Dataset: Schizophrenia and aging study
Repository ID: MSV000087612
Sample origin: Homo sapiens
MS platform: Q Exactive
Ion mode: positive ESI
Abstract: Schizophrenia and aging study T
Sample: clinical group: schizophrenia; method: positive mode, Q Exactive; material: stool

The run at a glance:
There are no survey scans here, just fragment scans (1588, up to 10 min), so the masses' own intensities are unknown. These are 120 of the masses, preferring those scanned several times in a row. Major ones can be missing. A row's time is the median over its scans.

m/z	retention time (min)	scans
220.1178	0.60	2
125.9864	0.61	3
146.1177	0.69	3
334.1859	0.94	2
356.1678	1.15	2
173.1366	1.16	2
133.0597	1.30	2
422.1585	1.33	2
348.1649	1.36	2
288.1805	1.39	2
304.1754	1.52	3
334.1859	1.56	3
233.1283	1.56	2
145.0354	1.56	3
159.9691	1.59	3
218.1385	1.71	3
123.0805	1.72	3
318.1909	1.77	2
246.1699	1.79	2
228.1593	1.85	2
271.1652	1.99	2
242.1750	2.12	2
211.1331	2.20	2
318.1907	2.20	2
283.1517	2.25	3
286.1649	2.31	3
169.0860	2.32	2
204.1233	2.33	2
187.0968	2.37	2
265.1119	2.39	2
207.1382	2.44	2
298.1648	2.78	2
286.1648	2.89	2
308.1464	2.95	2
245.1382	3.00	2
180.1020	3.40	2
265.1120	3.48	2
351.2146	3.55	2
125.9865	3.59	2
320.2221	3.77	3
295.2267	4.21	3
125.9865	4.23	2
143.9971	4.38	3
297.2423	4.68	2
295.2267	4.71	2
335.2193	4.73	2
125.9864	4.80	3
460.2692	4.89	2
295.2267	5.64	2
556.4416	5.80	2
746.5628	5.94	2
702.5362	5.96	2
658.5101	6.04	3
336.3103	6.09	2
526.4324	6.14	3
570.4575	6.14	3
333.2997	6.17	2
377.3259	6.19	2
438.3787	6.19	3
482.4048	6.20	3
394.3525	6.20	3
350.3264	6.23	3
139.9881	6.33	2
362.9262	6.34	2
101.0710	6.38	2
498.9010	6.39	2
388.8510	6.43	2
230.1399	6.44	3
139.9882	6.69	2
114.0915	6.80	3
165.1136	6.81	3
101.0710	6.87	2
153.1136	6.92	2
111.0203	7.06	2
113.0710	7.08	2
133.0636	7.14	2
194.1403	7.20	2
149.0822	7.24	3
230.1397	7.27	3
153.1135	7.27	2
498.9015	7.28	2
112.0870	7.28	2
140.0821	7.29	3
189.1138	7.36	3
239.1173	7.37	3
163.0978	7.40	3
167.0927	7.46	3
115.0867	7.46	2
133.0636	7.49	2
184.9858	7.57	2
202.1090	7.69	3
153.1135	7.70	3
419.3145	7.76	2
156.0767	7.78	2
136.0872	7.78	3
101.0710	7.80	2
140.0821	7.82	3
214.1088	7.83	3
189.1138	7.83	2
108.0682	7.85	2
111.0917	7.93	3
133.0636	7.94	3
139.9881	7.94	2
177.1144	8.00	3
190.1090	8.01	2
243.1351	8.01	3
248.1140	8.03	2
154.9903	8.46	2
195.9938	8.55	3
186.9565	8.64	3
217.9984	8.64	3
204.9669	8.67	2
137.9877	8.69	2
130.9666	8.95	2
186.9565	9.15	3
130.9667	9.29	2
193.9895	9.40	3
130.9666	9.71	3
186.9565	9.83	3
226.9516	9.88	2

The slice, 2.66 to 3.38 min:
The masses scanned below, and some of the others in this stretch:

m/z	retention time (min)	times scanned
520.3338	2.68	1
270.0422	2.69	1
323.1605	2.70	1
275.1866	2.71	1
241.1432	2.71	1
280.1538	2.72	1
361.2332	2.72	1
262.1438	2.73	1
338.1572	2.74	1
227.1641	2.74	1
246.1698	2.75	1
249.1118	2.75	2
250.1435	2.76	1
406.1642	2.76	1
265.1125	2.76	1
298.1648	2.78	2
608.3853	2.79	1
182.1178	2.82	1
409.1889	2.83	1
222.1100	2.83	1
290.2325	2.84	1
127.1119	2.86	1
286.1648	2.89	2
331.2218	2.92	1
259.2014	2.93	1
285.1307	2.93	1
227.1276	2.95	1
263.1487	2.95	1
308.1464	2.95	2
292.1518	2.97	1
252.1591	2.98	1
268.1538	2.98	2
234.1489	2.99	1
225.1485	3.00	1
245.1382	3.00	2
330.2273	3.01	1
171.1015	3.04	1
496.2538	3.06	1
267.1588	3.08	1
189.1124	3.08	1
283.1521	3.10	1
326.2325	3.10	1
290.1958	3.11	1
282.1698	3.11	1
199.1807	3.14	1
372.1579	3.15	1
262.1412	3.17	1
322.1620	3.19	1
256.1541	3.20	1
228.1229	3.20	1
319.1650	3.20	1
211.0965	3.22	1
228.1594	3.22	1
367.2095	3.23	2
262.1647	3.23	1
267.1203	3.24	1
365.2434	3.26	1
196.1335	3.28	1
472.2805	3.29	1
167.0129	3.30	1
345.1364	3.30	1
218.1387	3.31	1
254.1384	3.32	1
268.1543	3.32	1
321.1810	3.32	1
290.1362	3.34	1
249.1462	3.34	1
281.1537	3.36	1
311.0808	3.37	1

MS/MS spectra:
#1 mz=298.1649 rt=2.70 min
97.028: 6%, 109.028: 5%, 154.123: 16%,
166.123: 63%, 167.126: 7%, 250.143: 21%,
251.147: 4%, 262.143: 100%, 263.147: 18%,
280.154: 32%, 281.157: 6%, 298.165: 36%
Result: The ion is C15H24NO5+. Confidence 0.95.
Fragment ions:
298.165 precursor
280.154 C15H22NO4+ loss of H2O
262.143 C15H20NO3+ loss of 2 H2O
250.143 C14H20NO3+ loss of CH4O2
166.123 C10H16NO+
154.123 C9H16NO+
109.028 C6H5O2+
97.028 C5H5O2+

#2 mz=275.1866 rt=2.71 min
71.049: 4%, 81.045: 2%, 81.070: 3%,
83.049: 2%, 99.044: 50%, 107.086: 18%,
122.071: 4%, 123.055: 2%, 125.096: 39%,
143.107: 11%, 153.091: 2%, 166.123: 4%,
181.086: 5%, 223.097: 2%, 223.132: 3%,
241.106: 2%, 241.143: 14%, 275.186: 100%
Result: Fragments with one fitting formula: 166.123 C10H16NO+, 143.107 C8H15O2+, 125.096 C8H13O+, 122.071 C6H8N3+, 99.044 C5H7O2+, 81.070 C6H9+, 71.049 C4H7O+.

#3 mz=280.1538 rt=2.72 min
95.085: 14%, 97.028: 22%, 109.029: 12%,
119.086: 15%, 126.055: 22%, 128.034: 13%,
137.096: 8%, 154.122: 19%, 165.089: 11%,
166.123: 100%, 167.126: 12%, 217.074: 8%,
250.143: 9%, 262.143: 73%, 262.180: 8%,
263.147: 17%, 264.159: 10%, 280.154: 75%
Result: Tentative composition C15H22NO4+. Confidence 0.57.
Fragment ions:
280.154 precursor
262.143 C15H20NO3+ loss of H2O
250.143 C14H20NO3+ loss of CH2O
166.123 C10H16NO+
154.122 C9H16NO+
137.096 C9H13O+
128.034 C5H6NO3+
126.055 C6H8NO2+
119.086 C9H11+
109.029 C6H5O2+
97.028 C5H5O2+
95.085 C7H11+

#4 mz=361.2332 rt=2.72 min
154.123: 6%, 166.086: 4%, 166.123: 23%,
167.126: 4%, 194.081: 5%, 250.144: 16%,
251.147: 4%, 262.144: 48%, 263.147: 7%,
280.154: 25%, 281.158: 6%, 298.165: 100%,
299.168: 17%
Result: Tentative composition C17H33N2O6+. Confidence 0.51.
Fragment ions:
298.165 C15H24NO5+
280.154 C15H22NO4+
262.144 C15H20NO3+
250.144 C14H20NO3+
194.081 C10H12NO3+
166.123 C10H16NO+
154.123 C9H16NO+

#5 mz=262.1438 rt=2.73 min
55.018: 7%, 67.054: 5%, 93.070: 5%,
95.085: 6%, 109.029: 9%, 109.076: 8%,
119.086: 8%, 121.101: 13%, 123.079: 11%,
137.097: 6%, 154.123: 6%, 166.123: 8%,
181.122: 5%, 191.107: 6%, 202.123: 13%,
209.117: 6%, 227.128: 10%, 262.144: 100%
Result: C15H20NO3+; most likely C15H19NO3 as [M+H]+. No structure assigned. Confidence 0.78.
Fragment ions:
262.144 precursor
209.117 C12H17O3+ loss of C3H3N
202.123 C13H16NO+ loss of C2H4O2
191.107 C12H15O2+ loss of C3H5NO
181.122 C11H17O2+ loss of C4H3NO
166.123 C10H16NO+ loss of C5H4O2
154.123 C9H16NO+
137.097 C9H13O+
121.101 C9H13+
119.086 C9H11+
109.029 C6H5O2+
95.085 C7H11+
93.070 C7H9+
67.054 C5H7+
55.018 C3H3O+

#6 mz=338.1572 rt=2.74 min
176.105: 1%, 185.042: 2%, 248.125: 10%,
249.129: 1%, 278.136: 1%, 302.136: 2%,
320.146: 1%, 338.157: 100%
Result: C15H25NNaO6+; most likely C15H25NO6 as [M+Na]+. No structure assigned. Confidence 0.98.
Fragment ions:
338.157 precursor
320.146 C15H23NNaO5+ loss of H2O
278.136 C13H21NNaO4+ loss of C2H4O2
248.125 C12H19NNaO3+ loss of C3H6O3
185.042 C6H10NaO5+
176.105 C9H15NNaO+

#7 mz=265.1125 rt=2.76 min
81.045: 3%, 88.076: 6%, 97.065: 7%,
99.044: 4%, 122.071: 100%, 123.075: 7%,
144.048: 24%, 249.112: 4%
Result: The ion is C12H17N4OS+. Confidence 1.00. Likely class: Diazines.
Fragment ions:
144.048 C6H10NOS+
122.071 C6H8N3+
97.065 C6H9O+
88.076 C4H10NO+

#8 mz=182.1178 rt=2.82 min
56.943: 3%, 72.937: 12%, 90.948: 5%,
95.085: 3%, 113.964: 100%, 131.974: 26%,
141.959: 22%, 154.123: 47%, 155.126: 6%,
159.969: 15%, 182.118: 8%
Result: Tentative composition C10H16NO2+. This ion alone may not settle the call. Much of the strong signal is not assigned to this ion.

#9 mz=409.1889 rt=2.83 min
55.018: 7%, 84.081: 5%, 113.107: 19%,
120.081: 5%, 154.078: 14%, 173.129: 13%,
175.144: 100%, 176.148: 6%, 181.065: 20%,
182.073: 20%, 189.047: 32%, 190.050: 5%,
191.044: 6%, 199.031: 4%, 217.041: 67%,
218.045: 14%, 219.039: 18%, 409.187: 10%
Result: Fragments with one fitting formula: 173.129 C8H17N2O2+, 120.081 C8H10N+, 113.107 C6H13N2+, 55.018 C3H3O+. Tentative formulas, best first: C21H30ClN2O4+, score 0.22.

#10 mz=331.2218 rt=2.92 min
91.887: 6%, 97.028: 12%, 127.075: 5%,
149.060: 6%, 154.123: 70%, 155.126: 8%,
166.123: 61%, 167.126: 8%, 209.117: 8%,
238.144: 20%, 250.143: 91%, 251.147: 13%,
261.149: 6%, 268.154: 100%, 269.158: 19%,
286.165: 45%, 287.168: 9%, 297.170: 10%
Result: Losses from the precursor: C2H7N to 286.165. Fragments with one fitting formula: 166.123 C10H16NO+, 154.123 C9H16NO+, 127.075 C7H11O2+, 97.028 C5H5O2+. Tentative formulas, best first: C16H31N2O5+, score 0.12.

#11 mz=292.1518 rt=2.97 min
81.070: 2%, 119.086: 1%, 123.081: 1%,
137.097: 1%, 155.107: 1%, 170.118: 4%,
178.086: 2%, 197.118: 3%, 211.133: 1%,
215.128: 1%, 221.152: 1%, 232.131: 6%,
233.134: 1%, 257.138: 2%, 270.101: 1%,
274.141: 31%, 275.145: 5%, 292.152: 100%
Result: C14H23NNaO4+; most likely C14H23NO4 as [M+Na]+. No structure assigned. Confidence 0.82.
Fragment ions:
292.152 precursor
274.141 C14H21NNaO3+ loss of H2O
232.131 C12H19NNaO2+ loss of C2H4O2
215.128 C11H19O4+ loss of C3H4NNa
197.118 C11H17O3+ loss of C3H6NNaO
178.086 C10H12NO2+
170.118 C9H16NO2+
155.107 C9H15O2+
119.086 C9H11+
81.070 C6H9+

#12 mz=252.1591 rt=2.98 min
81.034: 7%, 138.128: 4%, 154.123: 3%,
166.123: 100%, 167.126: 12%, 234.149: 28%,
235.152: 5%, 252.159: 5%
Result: C14H22NO3+; most likely C14H21NO3 as [M+H]+. No structure assigned. Confidence 0.76.
Fragment ions:
252.159 precursor
234.149 C14H20NO2+ loss of H2O
166.123 C10H16NO+ loss of C4H6O2
138.128 C9H16N+
81.034 C5H5O+

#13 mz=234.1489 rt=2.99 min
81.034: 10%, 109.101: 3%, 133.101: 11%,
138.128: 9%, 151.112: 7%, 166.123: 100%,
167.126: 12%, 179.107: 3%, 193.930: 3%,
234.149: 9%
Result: Comes out with scan 12, and together they fit one molecule, C14H21NO3, as [M+H]+ there and [M+H-H2O]+ here. That would make the ion C14H20NO2+.
Fragment ions:
234.149 precursor
166.123 C10H16NO+ loss of C4H4O
151.112 C10H15O+ loss of C4H5NO
138.128 C9H16N+ loss of C5H4O2
133.101 C10H13+
81.034 C5H5O+

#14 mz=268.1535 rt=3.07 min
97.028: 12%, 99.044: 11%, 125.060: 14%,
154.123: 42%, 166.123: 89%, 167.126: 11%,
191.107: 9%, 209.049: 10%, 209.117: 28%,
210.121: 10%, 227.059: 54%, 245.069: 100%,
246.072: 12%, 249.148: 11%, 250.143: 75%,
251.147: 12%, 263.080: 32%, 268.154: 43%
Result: Tentative composition C14H22NO4+. This ion alone may not settle the call. Confidence 0.58.
Fragment ions:
268.154 precursor
250.143 C14H20NO3+ loss of H2O
209.117 C12H17O3+ loss of C2H5NO
191.107 C12H15O2+ loss of C2H7NO2
166.123 C10H16NO+
154.123 C9H16NO+
125.060 C7H9O2+
99.044 C5H7O2+
97.028 C5H5O2+

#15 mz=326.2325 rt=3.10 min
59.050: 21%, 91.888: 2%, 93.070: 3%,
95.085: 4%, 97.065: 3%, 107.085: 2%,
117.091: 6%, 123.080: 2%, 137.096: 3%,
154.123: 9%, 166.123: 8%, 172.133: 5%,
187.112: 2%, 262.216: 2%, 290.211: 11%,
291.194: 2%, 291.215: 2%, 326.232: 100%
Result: C18H32NO4+; most likely C18H31NO4 as [M+H]+. No structure assigned. Confidence 0.78.
Possible structures for C18H31NO4 [M+H]+ (probability):
O=C(O)CC1(CNCC2(CC(=O)O)CCCCC2)CCCCC1, p=0.13
other, p=0.87
Fragment ions:
326.232 precursor
290.211 C18H28NO2+ loss of 2 H2O
262.216 C17H28NO+ loss of CH2O2 + H2O
172.133 C9H18NO2+
166.123 C10H16NO+
154.123 C9H16NO+
137.096 C9H13O+
123.080 C8H11O+
117.091 C6H13O2+
107.085 C8H11+
97.065 C6H9O+
95.085 C7H11+
93.070 C7H9+
59.050 C3H7O+

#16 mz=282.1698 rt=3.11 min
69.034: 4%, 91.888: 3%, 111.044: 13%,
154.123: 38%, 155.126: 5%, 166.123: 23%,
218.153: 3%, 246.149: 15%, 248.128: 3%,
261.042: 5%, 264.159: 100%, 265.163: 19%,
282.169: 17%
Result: C15H24NO4+; most likely C15H23NO4 as [M+H]+. No structure assigned. Confidence 0.94.
Fragment ions:
282.169 precursor
264.159 C15H22NO3+ loss of H2O
246.149 C15H20NO2+ loss of 2 H2O
166.123 C10H16NO+
154.123 C9H16NO+
111.044 C6H7O2+

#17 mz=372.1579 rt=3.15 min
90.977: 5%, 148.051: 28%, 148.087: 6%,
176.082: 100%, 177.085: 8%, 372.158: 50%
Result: [M+H]+ of C19H22ClN5O: Trazodone, O=c1n(CCCN2CCN(c3cccc(Cl)c3)CC2)nc2ccccn12. Confidence 1.00. Likely class: Diazinanes.
Possible structures for C19H22ClN5O [M+H]+ (probability):
Trazodone, O=c1n(CCCN2CCN(c3cccc(Cl)c3)CC2)nc2ccccn12, p=1.00
other, p=0.00
Fragment ions:
372.158 precursor
176.082 C9H10N3O+ (piece *CCCn1nc2ccccn2c1=O)
148.087 C8H10N3+
148.051 C7H6N3O+ (piece *Cn1nc2ccccn2c1=O)

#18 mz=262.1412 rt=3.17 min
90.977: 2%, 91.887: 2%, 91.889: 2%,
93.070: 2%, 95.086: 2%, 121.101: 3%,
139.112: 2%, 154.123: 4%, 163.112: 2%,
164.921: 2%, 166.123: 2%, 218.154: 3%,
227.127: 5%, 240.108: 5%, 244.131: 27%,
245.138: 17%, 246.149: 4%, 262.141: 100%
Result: The ion is C13H21NNaO3+. This ion alone may not settle the call. Confidence 0.94.
Fragment ions:
262.141 precursor
245.138 C13H20NNaO2+•
244.131 C13H19NNaO2+ loss of H2O
166.123 C10H16NO+ loss of C3H5NaO2
163.112 C11H15O+ loss of C2H6NNaO2
154.123 C9H16NO+
139.112 C9H15O+
121.101 C9H13+
95.086 C7H11+
93.070 C7H9+

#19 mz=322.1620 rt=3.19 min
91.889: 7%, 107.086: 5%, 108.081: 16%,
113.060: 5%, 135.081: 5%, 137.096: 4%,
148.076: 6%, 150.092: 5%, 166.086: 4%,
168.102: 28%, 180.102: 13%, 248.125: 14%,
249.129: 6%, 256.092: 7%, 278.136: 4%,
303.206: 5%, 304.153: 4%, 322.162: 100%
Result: Tentative composition C15H25NNaO5+. This ion alone may not settle the call. Confidence 0.79.
Fragment ions:
322.162 precursor
304.153 C15H23NNaO4+ loss of H2O
278.136 C13H21NNaO4+ loss of C2H4O
248.125 C12H19NNaO3+ loss of C3H6O2
180.102 C10H14NO2+
168.102 C9H14NO2+
166.086 C9H12NO2+
150.092 C9H12NO+
148.076 C9H10NO+
137.096 C9H13O+
135.081 C9H11O+
113.060 C6H9O2+
108.081 C7H10N+
107.086 C8H11+

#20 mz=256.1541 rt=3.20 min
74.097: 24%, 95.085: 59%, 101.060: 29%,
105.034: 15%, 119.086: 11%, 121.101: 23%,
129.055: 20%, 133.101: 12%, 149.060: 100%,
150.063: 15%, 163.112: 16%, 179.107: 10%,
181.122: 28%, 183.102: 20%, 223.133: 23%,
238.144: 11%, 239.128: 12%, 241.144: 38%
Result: Tentative composition C13H22NO4+. Confidence 0.84.
Fragment ions:
239.128 C13H19O4+ loss of NH3
238.144 C13H20NO3+ loss of H2O
183.102 C10H15O3+ loss of C3H7NO
181.122 C11H17O2+ loss of C2H5NO2
179.107 C11H15O2+ loss of C2H7NO2
163.112 C11H15O+ loss of C2H7NO3
133.101 C10H13+
129.055 C6H9O3+
121.101 C9H13+
119.086 C9H11+
105.034 C7H5O+
101.060 C5H9O2+
95.085 C7H11+

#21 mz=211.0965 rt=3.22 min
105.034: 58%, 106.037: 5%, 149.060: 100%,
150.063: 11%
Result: [M+H]+ of C11H14O4, probably 2-(2-Hydroxyethoxy)ethyl benzoate, O=C(OCCOCCO)c1ccccc1. Confidence 0.76. Likely class: Benzene and substituted derivatives.
Possible structures for C11H14O4 [M+H]+ (probability):
2-(2-Hydroxyethoxy)ethyl benzoate, O=C(OCCOCCO)c1ccccc1, p=0.76
other, p=0.24
Fragment ions:
149.060 C9H9O2+ (piece *CCOC(=O)c1ccccc1)
105.034 C7H5O+ benzoyl

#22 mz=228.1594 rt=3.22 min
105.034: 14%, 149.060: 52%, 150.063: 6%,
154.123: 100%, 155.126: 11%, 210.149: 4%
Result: C12H22NO3+; most likely C12H21NO3 as [M+H]+. No structure assigned. Confidence 0.74.
Possible structures for C12H21NO3 [M+H]+ (probability):
2-[1-[(propanoylamino)methyl]cyclohexyl]acetic acid, CCC(=O)NCC1(CC(=O)O)CCCCC1, p=0.41
other, p=0.59
Fragment ions:
210.149 C12H20NO2+ loss of H2O
154.123 C9H16NO+ loss of C3H6O2
105.034 C7H5O+

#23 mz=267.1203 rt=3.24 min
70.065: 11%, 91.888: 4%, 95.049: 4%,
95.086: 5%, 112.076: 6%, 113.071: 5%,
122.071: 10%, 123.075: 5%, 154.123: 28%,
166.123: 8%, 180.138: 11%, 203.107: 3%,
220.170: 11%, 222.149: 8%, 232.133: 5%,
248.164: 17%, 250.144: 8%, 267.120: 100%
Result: Fragments with one fitting formula: 122.071 C6H8N3+, 113.071 C5H9N2O+, 112.076 C6H10NO+, 95.086 C7H11+, 95.049 C6H7O+, 70.065 C4H8N+.

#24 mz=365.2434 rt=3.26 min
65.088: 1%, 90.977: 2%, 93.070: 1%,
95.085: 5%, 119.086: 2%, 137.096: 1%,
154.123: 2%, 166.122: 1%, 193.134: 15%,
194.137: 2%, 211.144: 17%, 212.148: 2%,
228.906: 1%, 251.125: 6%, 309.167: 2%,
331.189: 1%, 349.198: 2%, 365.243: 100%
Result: C20H33N2O4+; most likely C20H32N2O4 as [M+H]+. No structure assigned. Confidence 0.71.
Fragment ions:
365.243 precursor
211.144 C11H19N2O2+
193.134 C11H17N2O+
154.123 C9H16NO+
137.096 C9H13O+
119.086 C9H11+
95.085 C7H11+
93.070 C7H9+

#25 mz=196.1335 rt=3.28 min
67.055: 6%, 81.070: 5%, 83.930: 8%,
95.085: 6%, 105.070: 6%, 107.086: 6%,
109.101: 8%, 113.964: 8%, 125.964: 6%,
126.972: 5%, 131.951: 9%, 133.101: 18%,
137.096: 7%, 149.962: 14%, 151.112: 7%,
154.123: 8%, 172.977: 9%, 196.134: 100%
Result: Tentative composition C11H18NO2+. This spectrum alone may not be enough to confirm it. Confidence 0.80.
Fragment ions:
196.134 precursor
154.123 C9H16NO+ loss of C2H2O
151.112 C10H15O+ loss of CH3NO
137.096 C9H13O+ loss of C2H5NO
133.101 C10H13+ loss of CH5NO2
109.101 C8H13+ loss of C3H5NO2
107.086 C8H11+ loss of C3H7NO2
105.070 C8H9+ loss of C3H9NO2
95.085 C7H11+
81.070 C6H9+
67.055 C5H7+

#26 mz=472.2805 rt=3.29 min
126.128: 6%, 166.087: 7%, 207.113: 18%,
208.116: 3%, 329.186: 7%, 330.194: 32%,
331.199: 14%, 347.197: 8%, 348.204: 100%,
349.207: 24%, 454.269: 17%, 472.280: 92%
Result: Tentative composition C26H38N3O5+. This ion alone may not settle the call. Confidence 0.55.
Fragment ions:
472.280 precursor
454.269 C26H36N3O4+ loss of H2O
348.204 C19H28N2O4+•
347.197 C19H27N2O4+
330.194 C19H26N2O3+•
329.186 C19H25N2O3+
207.113 C11H15N2O2+
166.087 C9H12NO2+
126.128 C8H16N+

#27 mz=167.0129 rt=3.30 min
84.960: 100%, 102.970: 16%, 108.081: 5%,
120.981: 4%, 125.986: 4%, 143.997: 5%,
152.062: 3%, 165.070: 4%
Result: Likely inorganic or metal-containing ion. Confidence 0.80.

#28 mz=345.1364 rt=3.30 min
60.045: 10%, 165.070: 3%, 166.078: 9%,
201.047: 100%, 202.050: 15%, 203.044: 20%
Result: [M+H]+ of C19H21ClN2O2; best candidate, uncertain: De(carboxymethoxy) cetirizine acetic acid, O=C(O)CN1CCN(C(c2ccccc2)c2ccc(Cl)cc2)CC1. Confidence 0.52.
Possible structures for C19H21ClN2O2 [M+H]+ (probability):
De(carboxymethoxy) cetirizine acetic acid, O=C(O)CN1CCN(C(c2ccccc2)c2ccc(Cl)cc2)CC1, p=0.52
other, p=0.48
Fragment ions:
201.047 C13H10Cl+
60.045 C2H6NO+

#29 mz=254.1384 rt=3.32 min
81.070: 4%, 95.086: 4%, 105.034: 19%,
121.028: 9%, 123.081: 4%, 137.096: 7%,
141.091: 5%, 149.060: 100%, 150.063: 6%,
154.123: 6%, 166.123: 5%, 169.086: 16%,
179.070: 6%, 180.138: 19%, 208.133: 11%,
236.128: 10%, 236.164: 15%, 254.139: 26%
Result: The ion is C13H20NO4+. Confidence 0.95.
Fragment ions:
254.139 precursor
236.128 C13H18NO3+ loss of H2O
208.133 C12H18NO2+ loss of CH2O2
180.138 C11H18NO+ loss of C2H2O3
179.070 C10H11O3+ loss of C3H9NO
169.086 C9H13O3+ loss of C4H7NO
166.123 C10H16NO+ loss of C3H4O3
154.123 C9H16NO+
149.060 C9H9O2+
141.091 C8H13O2+
137.096 C9H13O+
123.081 C8H11O+
121.028 C7H5O2+
105.034 C7H5O+
95.086 C7H11+

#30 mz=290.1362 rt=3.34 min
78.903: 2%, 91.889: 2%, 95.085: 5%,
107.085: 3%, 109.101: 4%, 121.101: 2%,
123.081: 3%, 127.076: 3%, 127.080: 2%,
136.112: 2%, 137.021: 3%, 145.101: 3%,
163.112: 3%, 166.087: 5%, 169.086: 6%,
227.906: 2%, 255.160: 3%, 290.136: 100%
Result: C14H21NNaO4+; most likely C14H21NO4 as [M+Na]+. No structure assigned. This ion alone may not settle the call. Confidence 0.81.
Fragment ions:
290.136 precursor
169.086 C9H13O3+
166.087 C9H12NO2+
163.112 C11H15O+
145.101 C11H13+
137.021 C5H6NaO3+
136.112 C9H14N+
127.076 C7H11O2+
123.081 C8H11O+
121.101 C9H13+
109.101 C8H13+
107.085 C8H11+
95.085 C7H11+

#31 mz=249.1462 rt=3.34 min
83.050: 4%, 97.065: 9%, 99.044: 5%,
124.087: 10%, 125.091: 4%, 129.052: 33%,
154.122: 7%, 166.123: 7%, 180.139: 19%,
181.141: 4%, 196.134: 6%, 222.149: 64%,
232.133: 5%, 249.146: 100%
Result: The ion is C13H22NaO3+. This ion alone may not settle the call.

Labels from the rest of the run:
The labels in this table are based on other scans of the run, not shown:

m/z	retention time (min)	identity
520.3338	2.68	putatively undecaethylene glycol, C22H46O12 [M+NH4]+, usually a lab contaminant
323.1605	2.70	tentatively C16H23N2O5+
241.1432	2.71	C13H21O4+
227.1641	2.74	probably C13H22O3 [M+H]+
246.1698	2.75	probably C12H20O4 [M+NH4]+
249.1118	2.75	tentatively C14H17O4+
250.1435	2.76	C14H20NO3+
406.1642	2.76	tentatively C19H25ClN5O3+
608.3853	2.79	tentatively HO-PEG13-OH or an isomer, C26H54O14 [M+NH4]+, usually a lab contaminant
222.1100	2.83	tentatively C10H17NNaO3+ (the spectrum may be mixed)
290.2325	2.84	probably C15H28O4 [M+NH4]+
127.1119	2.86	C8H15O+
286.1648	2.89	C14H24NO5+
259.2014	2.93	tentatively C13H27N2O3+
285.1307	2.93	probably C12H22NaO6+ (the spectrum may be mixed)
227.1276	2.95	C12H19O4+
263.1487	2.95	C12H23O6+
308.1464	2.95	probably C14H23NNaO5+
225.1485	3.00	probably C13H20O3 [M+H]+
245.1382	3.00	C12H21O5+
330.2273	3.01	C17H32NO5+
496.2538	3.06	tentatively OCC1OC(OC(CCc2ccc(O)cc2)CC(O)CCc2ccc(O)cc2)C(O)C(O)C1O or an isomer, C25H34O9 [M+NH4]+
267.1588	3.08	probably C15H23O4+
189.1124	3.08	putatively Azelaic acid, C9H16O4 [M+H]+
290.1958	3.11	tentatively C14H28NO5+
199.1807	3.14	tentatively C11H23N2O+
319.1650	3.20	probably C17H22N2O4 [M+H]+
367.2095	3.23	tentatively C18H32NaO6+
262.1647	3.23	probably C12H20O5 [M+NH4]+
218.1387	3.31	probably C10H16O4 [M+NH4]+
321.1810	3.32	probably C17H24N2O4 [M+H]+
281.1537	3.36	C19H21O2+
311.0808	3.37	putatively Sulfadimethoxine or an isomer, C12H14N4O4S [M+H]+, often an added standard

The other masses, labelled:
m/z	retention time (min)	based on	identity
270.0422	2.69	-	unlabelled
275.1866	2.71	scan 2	unlabelled
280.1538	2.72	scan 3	tentatively C15H22NO4+
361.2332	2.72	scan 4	tentatively C17H33N2O6+
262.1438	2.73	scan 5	probably C15H19NO3 [M+H]+
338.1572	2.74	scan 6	probably C15H25NO6 [M+Na]+
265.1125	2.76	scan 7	C12H17N4OS+
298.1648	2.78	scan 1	C15H24NO5+
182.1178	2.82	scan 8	tentatively C10H16NO2+ (the spectrum may be mixed)
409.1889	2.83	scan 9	unlabelled
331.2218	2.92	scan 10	unlabelled
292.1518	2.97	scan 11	probably C14H23NO4 [M+Na]+
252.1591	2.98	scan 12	probably C14H21NO3 [M+H]+
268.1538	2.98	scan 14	tentatively C14H22NO4+
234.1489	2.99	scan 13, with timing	probably [M+H-H2O]+ of the molecule that gives 252.1591 (C14H21NO3)
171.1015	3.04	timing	probably [M+H-H2O]+ of the molecule that gives 189.1124 (putatively Azelaic acid)
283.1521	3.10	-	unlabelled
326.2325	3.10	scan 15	probably C18H31NO4 [M+H]+
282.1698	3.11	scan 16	probably C15H23NO4 [M+H]+
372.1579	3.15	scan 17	Trazodone, C19H22ClN5O [M+H]+
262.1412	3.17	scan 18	probably C13H21NNaO3+
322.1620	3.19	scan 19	tentatively C15H25NNaO5+
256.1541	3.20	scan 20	tentatively C13H22NO4+
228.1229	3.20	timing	probably [M+NH4]+ of the molecule that gives 211.0965 (likely 2-(2-Hydroxyethoxy)ethyl benzoate), usually a lab contaminant
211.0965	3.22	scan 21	likely 2-(2-Hydroxyethoxy)ethyl benzoate, C11H14O4 [M+H]+, usually a lab contaminant
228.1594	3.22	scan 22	probably C12H21NO3 [M+H]+
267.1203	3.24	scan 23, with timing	probably [M+Na]+ of the molecule that gives 262.1647 (C12H20O5)
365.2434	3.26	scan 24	probably C20H32N2O4 [M+H]+
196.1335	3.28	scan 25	tentatively C11H18NO2+
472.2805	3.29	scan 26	tentatively C26H38N3O5+
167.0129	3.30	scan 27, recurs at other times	probably an inorganic or metal-containing ion (perhaps background, or a peak's tail)
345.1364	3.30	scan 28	tentatively De(carboxymethoxy) cetirizine acetic acid, C19H21ClN2O2 [M+H]+
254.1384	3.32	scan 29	C13H20NO4+
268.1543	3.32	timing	probably [M+H]+ of the molecule that gives 290.1362 (C14H21NO4)
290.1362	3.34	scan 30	probably C14H21NO4 [M+Na]+
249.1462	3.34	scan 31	probably C13H22NaO3+

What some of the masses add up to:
- At 2.98 min, 2 masses probably come from one molecule, C14H21NO3: 252.1591 [M+H]+ and 234.1489 [M+H-H2O]+.
- At 3.08 min, 2 masses probably come from one molecule, putatively Azelaic acid (C9H16O4): 189.1124 [M+H]+ and 171.1015 [M+H-H2O]+.
- At 3.22 min, 2 masses probably come from one molecule, likely 2-(2-Hydroxyethoxy)ethyl benzoate (C11H14O4), usually a lab contaminant: 211.0965 [M+H]+ and 228.1229 [M+NH4]+.
- At 3.23 min, 2 masses probably come from one molecule, C12H20O5: 262.1647 [M+NH4]+ and 267.1203 [M+Na]+.
- At 3.34 min, 2 masses probably come from one molecule, C14H21NO4: 290.1362 [M+Na]+ and 268.1543 [M+H]+.